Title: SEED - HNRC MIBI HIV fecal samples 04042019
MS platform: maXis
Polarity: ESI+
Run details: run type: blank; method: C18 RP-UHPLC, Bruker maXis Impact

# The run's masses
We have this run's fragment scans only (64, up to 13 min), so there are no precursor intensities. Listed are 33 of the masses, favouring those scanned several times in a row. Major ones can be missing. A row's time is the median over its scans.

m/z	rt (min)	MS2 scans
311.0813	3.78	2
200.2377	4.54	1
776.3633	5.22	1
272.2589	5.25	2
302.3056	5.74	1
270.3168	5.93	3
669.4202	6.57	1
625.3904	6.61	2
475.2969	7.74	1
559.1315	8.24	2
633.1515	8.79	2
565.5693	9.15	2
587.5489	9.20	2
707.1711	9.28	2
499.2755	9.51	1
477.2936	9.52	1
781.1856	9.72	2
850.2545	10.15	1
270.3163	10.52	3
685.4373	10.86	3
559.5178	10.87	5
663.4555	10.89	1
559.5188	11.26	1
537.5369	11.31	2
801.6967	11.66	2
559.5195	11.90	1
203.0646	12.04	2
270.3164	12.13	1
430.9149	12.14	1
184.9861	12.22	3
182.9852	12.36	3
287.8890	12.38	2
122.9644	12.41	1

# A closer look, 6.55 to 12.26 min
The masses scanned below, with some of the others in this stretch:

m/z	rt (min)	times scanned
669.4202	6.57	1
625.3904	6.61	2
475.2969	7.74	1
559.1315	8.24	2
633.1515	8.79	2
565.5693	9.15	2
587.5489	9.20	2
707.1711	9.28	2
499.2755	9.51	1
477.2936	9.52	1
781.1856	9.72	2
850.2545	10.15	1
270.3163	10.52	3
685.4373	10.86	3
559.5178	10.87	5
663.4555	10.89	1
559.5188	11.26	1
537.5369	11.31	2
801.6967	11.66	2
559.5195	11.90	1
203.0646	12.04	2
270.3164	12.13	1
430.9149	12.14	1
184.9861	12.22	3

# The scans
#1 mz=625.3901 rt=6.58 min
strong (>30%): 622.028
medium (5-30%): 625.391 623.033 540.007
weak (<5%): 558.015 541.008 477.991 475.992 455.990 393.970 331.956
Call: The ion is C32H58NaO10+. Another ion of the same compound would help confirm this. Some main peaks are unassigned, so the spectrum may be mixed.

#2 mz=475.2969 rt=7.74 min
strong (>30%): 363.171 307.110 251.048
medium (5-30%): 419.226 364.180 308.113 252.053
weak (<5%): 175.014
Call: Likely formula C28H43O4P ([M+H]+, ion C28H44O4P+). (p = 0.90). Class: Organic phosphoric acids and derivatives.
Peak assignments:
- 175.014 C6H8O4P+
- 307.110 C16H20O4P+ (loss of C12H24)
- 363.171 C20H28O4P+ (loss of C8H16)

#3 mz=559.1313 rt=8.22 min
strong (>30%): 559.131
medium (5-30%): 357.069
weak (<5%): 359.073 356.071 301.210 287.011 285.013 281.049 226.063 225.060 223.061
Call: Likely siloxane background ion. This scan alone may not settle the call. (p = 0.93)

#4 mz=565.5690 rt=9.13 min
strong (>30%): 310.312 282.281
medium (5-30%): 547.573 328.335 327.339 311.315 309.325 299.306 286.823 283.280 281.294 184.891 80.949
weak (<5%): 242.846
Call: Likely N-[2-(hexadecanoylamino)ethyl]octadecanamide, CCCCCCCCCCCCCCCCCC(=O)NCCNC(=O)CCCCCCCCCCCCCCC or a close isomer (C36H72N2O2, [M+H]+). (p = 0.73). Class: Fatty Acyls.
Peak assignments:
- 281.294 C18H37N2+
- 282.281 C18H36NO+
- 299.306 C18H39N2O+
- 309.325 C20H41N2+
- 310.312 C20H40NO+
- 327.339 C20H43N2O+

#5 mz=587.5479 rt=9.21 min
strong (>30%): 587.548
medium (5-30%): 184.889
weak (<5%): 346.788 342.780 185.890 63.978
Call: Appears at about the same time as scan 4, and the two masses fit one molecule, C36H72N2O2, as [M+H]+ there and [M+Na]+ here. The ion is then C36H72N2NaO2+.

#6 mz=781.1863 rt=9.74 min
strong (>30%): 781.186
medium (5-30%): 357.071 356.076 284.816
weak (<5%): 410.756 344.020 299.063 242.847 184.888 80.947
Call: Likely siloxane background ion. This scan alone may not settle the call. (p = 0.93)

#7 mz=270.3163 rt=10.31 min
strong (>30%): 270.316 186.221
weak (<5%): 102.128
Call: The ion is C18H40N+. (p = 1.00). Class: Organonitrogen compounds.
Peak assignments:
- 102.128 C6H16N+ (loss of C12H24)
- 186.221 C12H28N+ (loss of C6H12)
- 270.316 C18H40N+ (precursor)

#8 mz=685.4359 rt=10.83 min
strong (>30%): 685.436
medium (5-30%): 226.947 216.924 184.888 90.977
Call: The ion is C42H63NaO4P+. Another ion of the same compound would help confirm this.

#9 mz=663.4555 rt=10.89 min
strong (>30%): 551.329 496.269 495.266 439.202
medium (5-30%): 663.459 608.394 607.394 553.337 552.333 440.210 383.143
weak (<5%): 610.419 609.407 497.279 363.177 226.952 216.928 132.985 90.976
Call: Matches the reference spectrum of Tris(2,4-di-tert-butylphenyl)phosphate. Formula C42H63O4P, ion [M+H]+, structure CC(C)(C)c1ccc(OP(=O)(Oc2ccc(C(C)(C)C)cc2C(C)(C)C)Oc2ccc(C(C)(C)C)cc2C(C)(C)C)c(C(C)(C)C)c1. Belongs to Organic acids and derivatives > Organic phosphoric acids and derivatives.
Peak assignments:
- 383.143 C22H24O4P+
- 439.202 C26H32O4P+
- 495.266 C30H40O4P+ (loss of C12H24)
- 497.279 C30H42O4P+ (loss of C12H22)
- 551.329 C34H48O4P+ (loss of C8H16)
- 607.394 C38H56O4P+ (loss of C4H8)
- 663.459 C42H64O4P+ (precursor)

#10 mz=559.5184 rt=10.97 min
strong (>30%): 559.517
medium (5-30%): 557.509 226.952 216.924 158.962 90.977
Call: Likely inorganic or metal-containing ion. This scan alone may not settle the call. (p = 0.76)

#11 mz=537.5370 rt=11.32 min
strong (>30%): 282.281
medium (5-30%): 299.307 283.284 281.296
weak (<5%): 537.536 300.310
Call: Tentatively N-[2-(hexadecanoylamino)ethyl]hexadecanamide, CCCCCCCCCCCCCCCC(=O)NCCNC(=O)CCCCCCCCCCCCCCC or a related isomer (C34H68N2O2, [M+H]+). (p = 0.68). Class: Fatty Acyls.
Peak assignments:
- 281.296 C18H37N2+
- 282.281 C18H36NO+
- 299.307 C18H39N2O+
- 537.536 C34H69N2O2+ (precursor)

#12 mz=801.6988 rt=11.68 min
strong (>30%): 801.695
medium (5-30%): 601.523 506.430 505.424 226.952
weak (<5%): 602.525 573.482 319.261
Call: Likely formula C51H92O6 ([M+H]+, ion C51H93O6+). (p = 0.87). Class: Glycerolipids.
Peak assignments:
- 319.261 C21H35O2+
- 505.424 C32H57O4+
- 573.482 C37H65O4+
- 601.523 C39H69O4+
- 801.695 C51H93O6+ (precursor)

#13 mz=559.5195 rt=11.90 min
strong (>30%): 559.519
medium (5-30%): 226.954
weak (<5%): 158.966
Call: Likely inorganic or metal-containing ion. This scan alone may not settle the call. (p = 0.78)

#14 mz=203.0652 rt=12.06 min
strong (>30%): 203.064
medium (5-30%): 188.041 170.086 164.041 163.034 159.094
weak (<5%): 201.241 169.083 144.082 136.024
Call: The ion is C11H11N2S+. This scan alone may not settle the call. (p = 0.95).
Peak assignments:
- 163.034 C8H7N2S+ (loss of C3H4)
- 203.064 C11H11N2S+ (precursor)
Possible structures for C11H10N2S [M+H]+ (probability):
- 1,6-dimethyl-[1,3]thiazolo[3,2-a]benzimidazole, Cc1ccc2c(c1)nc1scc(C)n12, p=0.12
- Cc1ccc2nc3scc(C)n3c2c1 (in silico), p=0.05
- other, p=0.83

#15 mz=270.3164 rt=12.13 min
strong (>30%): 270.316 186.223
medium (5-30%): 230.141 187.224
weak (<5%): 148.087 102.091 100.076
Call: Tentative composition C18H40N+. (p = 0.83). Class: Organonitrogen compounds.
Peak assignments:
- 186.223 C12H28N+ (loss of C6H12)
- 270.316 C18H40N+ (precursor)

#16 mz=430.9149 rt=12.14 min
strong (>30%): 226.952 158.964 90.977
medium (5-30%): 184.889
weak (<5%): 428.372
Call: Likely salt cluster ion. (p = 0.84)

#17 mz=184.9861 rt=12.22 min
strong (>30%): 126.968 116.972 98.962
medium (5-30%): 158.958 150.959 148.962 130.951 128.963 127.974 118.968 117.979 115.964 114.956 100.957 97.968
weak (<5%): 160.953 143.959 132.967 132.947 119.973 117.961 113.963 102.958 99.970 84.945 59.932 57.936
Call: Likely inorganic or metal-containing ion. (p = 0.80)

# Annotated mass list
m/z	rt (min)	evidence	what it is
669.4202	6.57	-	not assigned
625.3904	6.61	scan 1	probably C32H58NaO10+ (the spectrum may be mixed)
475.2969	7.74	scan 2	probably C28H43O4P [M+H]+
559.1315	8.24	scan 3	probably a siloxane background ion
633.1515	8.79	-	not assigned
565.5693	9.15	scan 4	likely N-[2-(hexadecanoylamino)ethyl]octadecanamide or an isomer, C36H72N2O2 [M+H]+, usually a lab contaminant
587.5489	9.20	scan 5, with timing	probably [M+Na]+ of the molecule that gives 565.5693 (likely N-[2-(hexadecanoylamino)ethyl]octadecanamide or an isomer), usually a lab contaminant
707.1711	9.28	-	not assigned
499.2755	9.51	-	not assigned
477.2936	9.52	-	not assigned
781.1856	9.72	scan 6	probably a siloxane background ion
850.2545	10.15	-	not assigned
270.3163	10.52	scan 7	C18H40N+
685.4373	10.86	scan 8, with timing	probably [M+Na]+ of the molecule that gives 663.4555 (putatively Tris(2,4-di-tert-butylphenyl)phosphate), usually a lab contaminant
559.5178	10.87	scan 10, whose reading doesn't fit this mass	not assigned
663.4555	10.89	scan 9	putatively Tris(2,4-di-tert-butylphenyl)phosphate, C42H63O4P [M+H]+, usually a lab contaminant
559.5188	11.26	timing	probably [M+Na]+ of the molecule that gives 537.5369 (tentatively N-[2-(hexadecanoylamino)ethyl]hexadecanamide or an isomer), usually a lab contaminant
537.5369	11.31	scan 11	tentatively N-[2-(hexadecanoylamino)ethyl]hexadecanamide or an isomer, C34H68N2O2 [M+H]+, usually a lab contaminant
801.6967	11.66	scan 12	probably C51H92O6 [M+H]+
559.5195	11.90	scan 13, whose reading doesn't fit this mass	not assigned
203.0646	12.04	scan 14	probably C11H11N2S+
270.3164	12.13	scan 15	tentatively C18H40N+
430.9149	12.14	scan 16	probably a salt cluster ion
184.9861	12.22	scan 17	probably an inorganic or metal-containing ion

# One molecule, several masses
- At 9.15 min, 2 masses probably come from one molecule, likely N-[2-(hexadecanoylamino)ethyl]octadecanamide or an isomer (C36H72N2O2), usually a lab contaminant: 565.5693 [M+H]+ and 587.5489 [M+Na]+.
- At 10.89 min, 2 masses probably come from one molecule, putatively Tris(2,4-di-tert-butylphenyl)phosphate (C42H63O4P), usually a lab contaminant: 663.4555 [M+H]+ and 685.4373 [M+Na]+.
- At 11.31 min, 2 masses probably come from one molecule, tentatively N-[2-(hexadecanoylamino)ethyl]hexadecanamide or an isomer (C34H68N2O2), usually a lab contaminant: 537.5369 [M+H]+ and 559.5188 [M+Na]+.